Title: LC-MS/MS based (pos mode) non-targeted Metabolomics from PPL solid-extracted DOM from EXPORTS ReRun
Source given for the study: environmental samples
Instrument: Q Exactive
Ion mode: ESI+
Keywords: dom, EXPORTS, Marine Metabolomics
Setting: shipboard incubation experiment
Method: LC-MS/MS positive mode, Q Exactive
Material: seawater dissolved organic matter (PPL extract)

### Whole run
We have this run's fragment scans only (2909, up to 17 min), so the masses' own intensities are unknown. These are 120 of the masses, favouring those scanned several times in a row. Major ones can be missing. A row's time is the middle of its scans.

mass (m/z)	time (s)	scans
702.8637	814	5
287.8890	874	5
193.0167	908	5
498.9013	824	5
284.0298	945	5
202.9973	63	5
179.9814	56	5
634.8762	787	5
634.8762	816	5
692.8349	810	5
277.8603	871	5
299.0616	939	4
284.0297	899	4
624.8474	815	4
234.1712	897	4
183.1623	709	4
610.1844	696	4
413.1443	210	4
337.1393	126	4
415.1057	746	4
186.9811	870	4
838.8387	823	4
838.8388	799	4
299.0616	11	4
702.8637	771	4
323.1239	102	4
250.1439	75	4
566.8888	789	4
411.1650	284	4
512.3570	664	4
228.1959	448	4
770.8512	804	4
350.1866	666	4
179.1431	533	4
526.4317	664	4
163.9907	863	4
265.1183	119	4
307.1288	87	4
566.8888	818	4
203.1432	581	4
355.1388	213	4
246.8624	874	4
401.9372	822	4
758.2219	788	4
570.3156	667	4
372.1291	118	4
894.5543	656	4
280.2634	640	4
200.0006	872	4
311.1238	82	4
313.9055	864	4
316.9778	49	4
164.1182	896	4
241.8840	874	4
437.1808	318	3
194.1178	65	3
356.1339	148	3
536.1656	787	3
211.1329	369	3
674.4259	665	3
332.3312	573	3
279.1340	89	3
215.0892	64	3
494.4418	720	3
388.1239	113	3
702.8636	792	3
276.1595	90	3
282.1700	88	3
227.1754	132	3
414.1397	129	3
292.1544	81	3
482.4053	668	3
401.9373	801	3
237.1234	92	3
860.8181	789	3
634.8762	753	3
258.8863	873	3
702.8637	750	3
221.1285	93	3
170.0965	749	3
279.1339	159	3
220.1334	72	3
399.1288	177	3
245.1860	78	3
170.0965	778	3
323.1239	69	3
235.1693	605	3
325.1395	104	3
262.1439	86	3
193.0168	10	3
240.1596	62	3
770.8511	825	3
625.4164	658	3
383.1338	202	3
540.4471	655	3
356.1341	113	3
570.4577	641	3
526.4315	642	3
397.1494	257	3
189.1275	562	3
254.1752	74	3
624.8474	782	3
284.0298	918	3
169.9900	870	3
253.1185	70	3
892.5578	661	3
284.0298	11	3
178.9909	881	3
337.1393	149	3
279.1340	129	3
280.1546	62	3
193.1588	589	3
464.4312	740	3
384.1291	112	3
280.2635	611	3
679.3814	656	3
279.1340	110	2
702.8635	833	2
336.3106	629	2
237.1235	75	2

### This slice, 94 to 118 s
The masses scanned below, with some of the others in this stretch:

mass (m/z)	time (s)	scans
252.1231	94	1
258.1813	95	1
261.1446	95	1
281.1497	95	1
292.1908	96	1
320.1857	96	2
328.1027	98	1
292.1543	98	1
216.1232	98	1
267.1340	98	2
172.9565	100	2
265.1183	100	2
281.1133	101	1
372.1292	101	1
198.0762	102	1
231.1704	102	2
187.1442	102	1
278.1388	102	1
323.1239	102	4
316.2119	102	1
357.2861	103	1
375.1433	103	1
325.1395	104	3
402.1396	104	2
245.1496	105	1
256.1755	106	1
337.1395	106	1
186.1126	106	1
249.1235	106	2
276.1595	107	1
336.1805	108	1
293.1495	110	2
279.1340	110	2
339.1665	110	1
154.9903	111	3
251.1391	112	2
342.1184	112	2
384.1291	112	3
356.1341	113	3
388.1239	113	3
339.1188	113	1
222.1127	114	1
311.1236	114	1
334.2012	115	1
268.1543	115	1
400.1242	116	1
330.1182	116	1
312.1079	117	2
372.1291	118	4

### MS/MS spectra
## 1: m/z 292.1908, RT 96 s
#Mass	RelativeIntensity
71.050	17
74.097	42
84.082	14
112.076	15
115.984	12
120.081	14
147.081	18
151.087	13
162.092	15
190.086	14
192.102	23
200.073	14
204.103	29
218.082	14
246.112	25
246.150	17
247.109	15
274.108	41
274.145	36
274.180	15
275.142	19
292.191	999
Ion formula C17H26NO3+; adduct and structure open.
Annotated peaks:
- 292.191: precursor
- 274.180: C17H24NO2+ (loss of H2O)
- 246.150: C15H20NO2+ (loss of C2H6O)
- 204.103: C12H14NO2+ (loss of C5H12O)
- 192.102: C11H14NO2+
- 190.086: C11H12NO2+
- 162.092: C10H12NO+
- 147.081: C10H11O+
- 120.081: C8H10N+
- 112.076: C6H10NO+
- 84.082: C5H10N+
- 74.097: C4H12N+
- 71.050: C4H7O+

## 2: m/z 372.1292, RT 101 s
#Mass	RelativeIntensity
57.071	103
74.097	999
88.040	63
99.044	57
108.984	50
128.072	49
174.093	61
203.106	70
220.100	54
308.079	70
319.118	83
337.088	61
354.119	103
C16H22NO9+; most likely C16H21NO9 as [M+H]+. No structure assigned. This scan alone may not settle the call.
Annotated peaks:
- 354.119: C16H20NO8+ (loss of H2O)
- 99.044: C5H7O2+
- 88.040: C3H6NO2+
- 74.097: C4H12N+
- 57.071: C4H9+

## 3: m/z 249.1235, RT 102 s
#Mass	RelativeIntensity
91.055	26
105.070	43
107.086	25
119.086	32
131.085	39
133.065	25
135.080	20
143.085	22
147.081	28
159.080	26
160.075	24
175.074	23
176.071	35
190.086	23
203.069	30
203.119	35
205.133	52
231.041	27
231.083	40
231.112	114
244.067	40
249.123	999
Ion formula C13H17N2O3+; adduct and structure open.

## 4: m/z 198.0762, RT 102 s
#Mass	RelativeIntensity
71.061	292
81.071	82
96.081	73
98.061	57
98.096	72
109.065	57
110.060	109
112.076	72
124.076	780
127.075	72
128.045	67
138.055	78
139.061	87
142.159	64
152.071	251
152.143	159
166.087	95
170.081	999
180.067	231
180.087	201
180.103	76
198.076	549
Ion formula C9H12NO4+; adduct and structure open.
Annotated peaks:
- 198.076: precursor
- 180.067: C9H10NO3+ (loss of H2O)
- 170.081: C8H12NO3+ (loss of CO)
- 152.071: C8H10NO2+ (loss of CH2O2)
- 138.055: C7H8NO2+ (loss of C2H4O2)
- 127.075: C7H11O2+ (loss of C2HNO2)
- 124.076: C7H10NO+ (loss of C2H2O3)
- 112.076: C6H10NO+ (loss of C3H2O3)
- 110.060: C6H8NO+ (loss of C3H4O3)
- 109.065: C7H9O+ (loss of C2H3NO3)
- 98.096: C6H12N+ (loss of C3O4)
- 98.061: C5H8NO+
- 96.081: C6H10N+
- 81.071: C6H9+

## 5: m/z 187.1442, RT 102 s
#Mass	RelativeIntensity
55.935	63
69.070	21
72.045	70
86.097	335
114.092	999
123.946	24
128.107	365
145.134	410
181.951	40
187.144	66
C9H19N2O2+; most likely C9H18N2O2 as [M+H]+. No structure assigned. Class: Carboxylic acids and derivatives.
Candidates for C9H18N2O2 [M+H]+, with the chance of each:
- 0.20 N-(4-acetamidobutyl)propanamide, CCC(=O)NCCCCNC(C)=O (in silico)
- 0.80 something else
Annotated peaks:
- 187.144: precursor
- 145.134: C7H17N2O+ (loss of C2H2O)
- 128.107: C7H14NO+ (loss of C2H5NO)
- 114.092: C6H12NO+ (loss of C3H7NO)
- 86.097: C5H12N+
- 72.045: C3H6NO+

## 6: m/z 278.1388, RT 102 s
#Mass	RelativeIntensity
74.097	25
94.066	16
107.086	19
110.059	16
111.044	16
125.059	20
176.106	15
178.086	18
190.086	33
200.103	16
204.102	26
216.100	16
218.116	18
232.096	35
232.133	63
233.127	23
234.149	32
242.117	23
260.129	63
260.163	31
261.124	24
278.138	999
Ion formula C15H20NO4+; adduct and structure open.
Annotated peaks:
- 278.138: precursor
- 260.129: C15H18NO3+ (loss of H2O)
- 234.149: C14H20NO2+ (loss of CO2)
- 232.133: C14H18NO2+ (loss of CH2O2)
- 204.102: C12H14NO2+ (loss of C3H6O2)
- 190.086: C11H12NO2+ (loss of C4H8O2)
- 178.086: C10H12NO2+
- 125.059: C7H9O2+
- 111.044: C6H7O2+
- 110.059: C6H8NO+
- 107.086: C8H11+
- 94.066: C6H8N+
- 74.097: C4H12N+

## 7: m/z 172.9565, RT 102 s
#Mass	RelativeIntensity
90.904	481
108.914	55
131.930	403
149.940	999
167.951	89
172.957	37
Likely inorganic or metal-containing ion.

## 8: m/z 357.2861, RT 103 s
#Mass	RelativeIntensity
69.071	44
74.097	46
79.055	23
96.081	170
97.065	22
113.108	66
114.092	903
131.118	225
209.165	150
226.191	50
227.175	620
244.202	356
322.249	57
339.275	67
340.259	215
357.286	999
C18H37N4O3+; most likely C18H36N4O3 as [M+H]+. No structure assigned.
Candidates for C18H36N4O3 [M+H]+, with the chance of each:
- 0.21 NCCCCCC(=O)NCCCCCC(=O)NCCCCCC(N)=O (in silico)
- 0.79 something else
Annotated peaks:
- 357.286: precursor
- 340.259: C18H34N3O3+ (loss of NH3)
- 244.202: C12H26N3O2+
- 227.175: C12H23N2O2+
- 226.191: C12H24N3O+
- 209.165: C12H21N2O+
- 131.118: C6H15N2O+
- 114.092: C6H12NO+
- 113.108: C6H13N2+
- 96.081: C6H10N+
- 74.097: C4H12N+
- 69.071: C5H9+

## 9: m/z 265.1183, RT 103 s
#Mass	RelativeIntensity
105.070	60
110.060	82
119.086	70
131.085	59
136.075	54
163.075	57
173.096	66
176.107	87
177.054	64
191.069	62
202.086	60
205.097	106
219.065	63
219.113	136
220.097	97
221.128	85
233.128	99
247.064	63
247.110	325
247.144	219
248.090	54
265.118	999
C13H17N2O4+; most likely C13H16N2O4 as [M+H]+. No structure assigned.
Candidates for C13H16N2O4 [M+H]+, with the chance of each:
- 0.29 COc1ccc(C2=NNC(=O)CC2CO)cc1OC
- 0.71 something else
Annotated peaks:
- 265.118: precursor
- 220.097: C12H14NO3+ (loss of CH3NO)
- 219.113: C12H15N2O2+ (loss of CH2O2)
- 219.065: C12H11O4+ (loss of CH6N2)
- 205.097: C11H13N2O2+ (loss of C2H4O2)
- 202.086: C12H12NO2+ (loss of CH5NO2)
- 176.107: C11H14NO+ (loss of C2H3NO3)
- 173.096: C12H13O+ (loss of CH4N2O3)
- 163.075: C10H11O2+
- 136.075: C8H10NO+
- 131.085: C10H11+
- 119.086: C9H11+
- 110.060: C6H8NO+
- 105.070: C8H9+

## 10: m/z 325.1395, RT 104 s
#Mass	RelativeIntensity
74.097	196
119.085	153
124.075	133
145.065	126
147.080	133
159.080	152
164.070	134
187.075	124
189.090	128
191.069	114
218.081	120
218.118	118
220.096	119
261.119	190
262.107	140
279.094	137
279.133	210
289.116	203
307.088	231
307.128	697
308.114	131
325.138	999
Mass differences fit NH3 to 308.114. Low-mass fragments fit 147.080 C10H11O+, 119.085 C9H11+, 74.097 C4H12N+. No confident formula. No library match.

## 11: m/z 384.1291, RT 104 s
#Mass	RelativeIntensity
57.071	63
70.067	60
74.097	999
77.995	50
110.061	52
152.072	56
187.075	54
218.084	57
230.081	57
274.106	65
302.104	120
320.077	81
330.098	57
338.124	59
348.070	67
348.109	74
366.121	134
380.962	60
Tentative composition C17H22NO9+. This scan alone may not settle the call.
Annotated peaks:
- 348.109: C17H18NO7+ (loss of 2 H2O)
- 338.124: C16H20NO7+ (loss of CH2O2)
- 330.098: C17H16NO6+ (loss of 3 H2O)
- 320.077: C15H14NO7+
- 302.104: C16H16NO5+
- 230.081: C13H12NO3+
- 152.072: C8H10NO2+
- 110.061: C6H8NO+
- 74.097: C4H12N+
- 57.071: C4H9+

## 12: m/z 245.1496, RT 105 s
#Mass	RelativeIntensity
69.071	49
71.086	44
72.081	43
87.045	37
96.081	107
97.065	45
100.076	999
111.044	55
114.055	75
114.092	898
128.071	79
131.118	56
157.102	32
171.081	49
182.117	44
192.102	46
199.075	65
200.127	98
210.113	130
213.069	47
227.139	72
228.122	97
Ion formula C11H21N2O4+; adduct and structure open.
Annotated peaks:
- 227.139: C11H19N2O3+ (loss of H2O)
- 210.113: C11H16NO3+ (loss of H2O + NH3)
- 192.102: C11H14NO2+ (loss of 2 H2O + NH3)
- 182.117: C10H16NO2+ (loss of CH5NO2)
- 131.118: C6H15N2O+
- 128.071: C6H10NO2+
- 114.092: C6H12NO+
- 114.055: C5H8NO2+
- 111.044: C6H7O2+
- 100.076: C5H10NO+
- 97.065: C6H9O+
- 96.081: C6H10N+
- 72.081: C4H10N+
- 71.086: C5H11+
- 69.071: C5H9+

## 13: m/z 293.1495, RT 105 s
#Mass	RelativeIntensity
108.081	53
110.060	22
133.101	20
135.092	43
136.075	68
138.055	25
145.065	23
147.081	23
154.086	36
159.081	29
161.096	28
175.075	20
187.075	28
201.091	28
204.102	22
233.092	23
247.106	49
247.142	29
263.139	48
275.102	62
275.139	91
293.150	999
Ion formula C15H21N2O4+; adduct and structure open.
Annotated peaks:
- 293.150: precursor
- 275.139: C15H19N2O3+ (loss of H2O)
- 263.139: C14H19N2O3+ (loss of CH2O)
- 233.092: C12H13N2O3+ (loss of C3H8O)
- 204.102: C12H14NO2+ (loss of C3H7NO2)
- 201.091: C13H13O2+ (loss of C2H8N2O2)
- 187.075: C12H11O2+
- 175.075: C11H11O2+
- 161.096: C11H13O+
- 159.081: C11H11O+
- 154.086: C8H12NO2+
- 147.081: C10H11O+
- 145.065: C10H9O+
- 138.055: C7H8NO2+
- 136.075: C8H10NO+
- 135.092: C8H11N2+
- 133.101: C10H13+
- 110.060: C6H8NO+
- 108.081: C7H10N+

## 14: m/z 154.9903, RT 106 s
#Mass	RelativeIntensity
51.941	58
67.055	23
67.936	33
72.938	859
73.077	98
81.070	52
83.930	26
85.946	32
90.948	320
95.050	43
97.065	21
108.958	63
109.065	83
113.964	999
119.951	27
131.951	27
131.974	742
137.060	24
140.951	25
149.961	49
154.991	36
Likely inorganic or metal-containing ion.

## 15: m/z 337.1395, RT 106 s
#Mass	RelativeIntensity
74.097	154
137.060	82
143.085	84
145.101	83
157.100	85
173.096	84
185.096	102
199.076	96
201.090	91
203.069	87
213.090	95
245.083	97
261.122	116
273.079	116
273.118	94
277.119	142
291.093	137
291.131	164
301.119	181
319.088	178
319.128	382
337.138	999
Mass differences fit 2 H2O to 301.119, C2H4O2 to 277.119. Low-mass fragments fit 74.097 C4H12N+. No confident formula. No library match.

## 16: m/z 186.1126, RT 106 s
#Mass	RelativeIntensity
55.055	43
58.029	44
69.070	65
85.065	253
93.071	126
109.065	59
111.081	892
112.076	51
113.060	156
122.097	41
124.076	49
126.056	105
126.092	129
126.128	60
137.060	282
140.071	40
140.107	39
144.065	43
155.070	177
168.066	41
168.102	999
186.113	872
Ion formula C9H16NO3+; adduct and structure open.
Annotated peaks:
- 186.113: precursor
- 168.102: C9H14NO2+ (loss of H2O)
- 155.070: C8H11O3+ (loss of CH5N)
- 144.065: C6H10NO3+ (loss of C3H6)
- 137.060: C8H9O2+
- 126.092: C7H12NO+ (loss of C2H4O2)
- 126.056: C6H8NO2+ (loss of C3H8O)
- 124.076: C7H10NO+ (loss of C2H6O2)
- 122.097: C8H12N+ (loss of CH2O2 + H2O)
- 113.060: C6H9O2+ (loss of C3H7NO)
- 112.076: C6H10NO+ (loss of C3H6O2)
- 111.081: C7H11O+ (loss of C2H5NO2)
- 109.065: C7H9O+ (loss of C2H7NO2)
- 93.071: C7H9+ (loss of C2H7NO3)
- 85.065: C5H9O+
- 69.070: C5H9+
- 58.029: C2H4NO+
- 55.055: C4H7+

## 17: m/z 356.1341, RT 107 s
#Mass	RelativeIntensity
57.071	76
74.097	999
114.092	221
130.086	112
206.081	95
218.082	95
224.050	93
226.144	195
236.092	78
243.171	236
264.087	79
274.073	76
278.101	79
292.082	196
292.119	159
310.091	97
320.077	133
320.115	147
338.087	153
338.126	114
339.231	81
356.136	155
Tentative composition C16H22NO8+.
Annotated peaks:
- 356.136: precursor
- 292.119: C15H18NO5+ (loss of CH2O2 + H2O)
- 292.082: C14H14NO6+
- 264.087: C13H14NO5+ (loss of C3H8O3)
- 236.092: C12H14NO4+
- 226.144: C12H20NO3+
- 218.082: C12H12NO3+
- 130.086: C6H12NO2+
- 114.092: C6H12NO+
- 74.097: C4H12N+
- 57.071: C4H9+

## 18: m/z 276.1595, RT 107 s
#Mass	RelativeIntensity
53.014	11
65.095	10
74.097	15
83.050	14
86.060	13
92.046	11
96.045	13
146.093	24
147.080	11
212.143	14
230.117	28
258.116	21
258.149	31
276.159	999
C16H22NO3+; most likely C16H21NO3 as [M+H]+. No structure assigned.
Candidates for C16H21NO3 [M+H]+, with the chance of each:
- 0.45 Annotine, CC12CC34C5CCCN3CC=CC4(O)C1CC5OC2=O
- 0.03 CCc1cc(C(=O)O)cc2c(C)c(C)n(CCCO)c12
- 0.52 something else
Annotated peaks:
- 276.159: precursor
- 258.149: C16H20NO2+ (loss of H2O)
- 230.117: C14H16NO2+ (loss of C2H6O)
- 212.143: C15H18N+ (loss of CH2O2 + H2O)
- 96.045: C5H6NO+
- 86.060: C4H8NO+
- 83.050: C5H7O+
- 74.097: C4H12N+

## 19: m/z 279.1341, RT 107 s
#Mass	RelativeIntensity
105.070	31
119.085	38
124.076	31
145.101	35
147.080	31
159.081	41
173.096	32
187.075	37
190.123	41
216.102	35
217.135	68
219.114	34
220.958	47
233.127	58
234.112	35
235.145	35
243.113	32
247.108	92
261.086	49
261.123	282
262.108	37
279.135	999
C14H19N2O4+; most likely C14H18N2O4 as [M+H]+. No structure assigned.
Candidates for C14H18N2O4 [M+H]+, with the chance of each:
- 0.14 C=CCC1(C(C)C#CC(C)O)C(=O)NC(=O)N(C)C1=O
- 0.86 something else
Annotated peaks:
- 279.135: precursor
- 262.108: C14H16NO4+ (loss of NH3)
- 261.123: C14H17N2O3+ (loss of H2O)
- 247.108: C13H15N2O3+ (loss of CH4O)
- 243.113: C14H15N2O2+ (loss of 2 H2O)
- 235.145: C13H19N2O2+ (loss of CO2)
- 219.114: C12H15N2O2+ (loss of C2H4O2)
- 217.135: C13H17N2O+ (loss of CH2O3)
- 216.102: C13H14NO2+ (loss of CH5NO2)
- 190.123: C12H16NO+ (loss of C2H3NO3)
- 187.075: C12H11O2+ (loss of C2H8N2O2)
- 173.096: C12H13O+
- 159.081: C11H11O+
- 147.080: C10H11O+
- 145.101: C11H13+
- 124.076: C7H10NO+
- 119.085: C9H11+
- 105.070: C8H9+

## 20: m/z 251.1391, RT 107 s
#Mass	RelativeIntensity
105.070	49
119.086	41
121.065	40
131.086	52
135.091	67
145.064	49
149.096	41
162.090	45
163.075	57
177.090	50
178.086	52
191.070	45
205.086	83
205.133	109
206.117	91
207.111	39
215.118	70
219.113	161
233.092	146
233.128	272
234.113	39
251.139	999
Ion formula C13H19N2O3+; adduct and structure open.
Annotated peaks:
- 251.139: precursor
- 234.113: C13H16NO3+ (loss of NH3)
- 219.113: C12H15N2O2+ (loss of CH4O)
- 215.118: C13H15N2O+ (loss of 2 H2O)
- 206.117: C12H16NO2+ (loss of CH3NO)
- 205.133: C12H17N2O+ (loss of CH2O2)
- 205.086: C12H13O3+ (loss of CH6N2)
- 178.086: C10H12NO2+ (loss of C3H7NO)
- 149.096: C10H13O+
- 145.064: C10H9O+
- 135.091: C8H11N2+
- 131.086: C10H11+
- 121.065: C8H9O+
- 119.086: C9H11+
- 105.070: C8H9+

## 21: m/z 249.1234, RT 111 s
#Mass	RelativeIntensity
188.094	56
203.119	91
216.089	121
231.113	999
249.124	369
Ion formula C13H17N2O3+; adduct and structure open.
Annotated peaks:
- 249.124: precursor
- 231.113: C13H15N2O2+ (loss of H2O)
- 216.089: C12H12N2O2+•
- 203.119: C12H15N2O+ (loss of CH2O2)

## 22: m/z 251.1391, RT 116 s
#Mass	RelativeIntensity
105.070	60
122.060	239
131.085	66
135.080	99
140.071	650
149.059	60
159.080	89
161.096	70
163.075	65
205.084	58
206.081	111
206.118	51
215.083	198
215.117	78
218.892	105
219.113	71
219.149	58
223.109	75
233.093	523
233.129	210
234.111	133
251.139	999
Ion formula C13H19N2O3+; adduct and structure open.
Annotated peaks:
- 251.139: precursor
- 233.129: C13H17N2O2+ (loss of H2O)
- 223.109: C11H15N2O3+ (loss of C2H4)
- 219.113: C12H15N2O2+ (loss of CH4O)
- 206.118: C12H16NO2+ (loss of CH3NO)
- 206.081: C11H12NO3+ (loss of C2H7N)
- 161.096: C11H13O+ (loss of C2H6N2O2)
- 159.080: C11H11O+ (loss of C2H8N2O2)
- 149.059: C9H9O2+
- 140.071: C7H10NO2+
- 135.080: C9H11O+
- 131.085: C10H11+
- 122.060: C7H8NO+
- 105.070: C8H9+

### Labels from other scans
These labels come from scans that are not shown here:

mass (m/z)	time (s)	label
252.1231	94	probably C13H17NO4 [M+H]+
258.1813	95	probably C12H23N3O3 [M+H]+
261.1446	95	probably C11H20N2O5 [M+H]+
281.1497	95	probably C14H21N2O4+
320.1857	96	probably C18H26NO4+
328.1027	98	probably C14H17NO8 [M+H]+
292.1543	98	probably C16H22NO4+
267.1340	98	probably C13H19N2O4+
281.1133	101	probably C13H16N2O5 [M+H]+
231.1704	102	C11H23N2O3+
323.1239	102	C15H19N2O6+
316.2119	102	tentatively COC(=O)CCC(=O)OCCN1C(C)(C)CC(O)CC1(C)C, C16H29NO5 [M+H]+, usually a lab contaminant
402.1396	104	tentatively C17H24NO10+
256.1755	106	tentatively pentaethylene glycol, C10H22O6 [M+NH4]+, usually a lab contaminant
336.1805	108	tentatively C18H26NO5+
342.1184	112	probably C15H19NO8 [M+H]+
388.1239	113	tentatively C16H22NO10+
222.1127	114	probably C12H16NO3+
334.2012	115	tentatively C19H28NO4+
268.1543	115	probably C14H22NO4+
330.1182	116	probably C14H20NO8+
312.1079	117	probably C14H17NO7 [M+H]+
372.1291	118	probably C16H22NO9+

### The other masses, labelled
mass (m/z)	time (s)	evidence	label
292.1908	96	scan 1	C17H26NO3+
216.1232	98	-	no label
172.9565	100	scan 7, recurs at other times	probably an inorganic or metal-containing ion (perhaps background, or a peak's tail)
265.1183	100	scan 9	probably C13H16N2O4 [M+H]+
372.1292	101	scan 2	probably C16H21NO9 [M+H]+
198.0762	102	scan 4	C9H12NO4+
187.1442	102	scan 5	probably C9H18N2O2 [M+H]+
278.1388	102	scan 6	C15H20NO4+
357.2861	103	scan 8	probably C18H36N4O3 [M+H]+
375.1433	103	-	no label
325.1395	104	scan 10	no label
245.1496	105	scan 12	C11H21N2O4+
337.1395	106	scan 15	no label
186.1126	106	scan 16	C9H16NO3+
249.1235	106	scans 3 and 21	probably C13H17N2O3+
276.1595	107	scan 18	probably C16H21NO3 [M+H]+
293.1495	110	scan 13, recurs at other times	C15H21N2O4+ (perhaps background, or a peak's tail)
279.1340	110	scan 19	probably C14H18N2O4 [M+H]+
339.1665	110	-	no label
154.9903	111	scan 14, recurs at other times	probably an inorganic or metal-containing ion (perhaps background, or a peak's tail)
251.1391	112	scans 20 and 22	C13H19N2O3+
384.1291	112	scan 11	tentatively C17H22NO9+
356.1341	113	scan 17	tentatively C16H22NO8+
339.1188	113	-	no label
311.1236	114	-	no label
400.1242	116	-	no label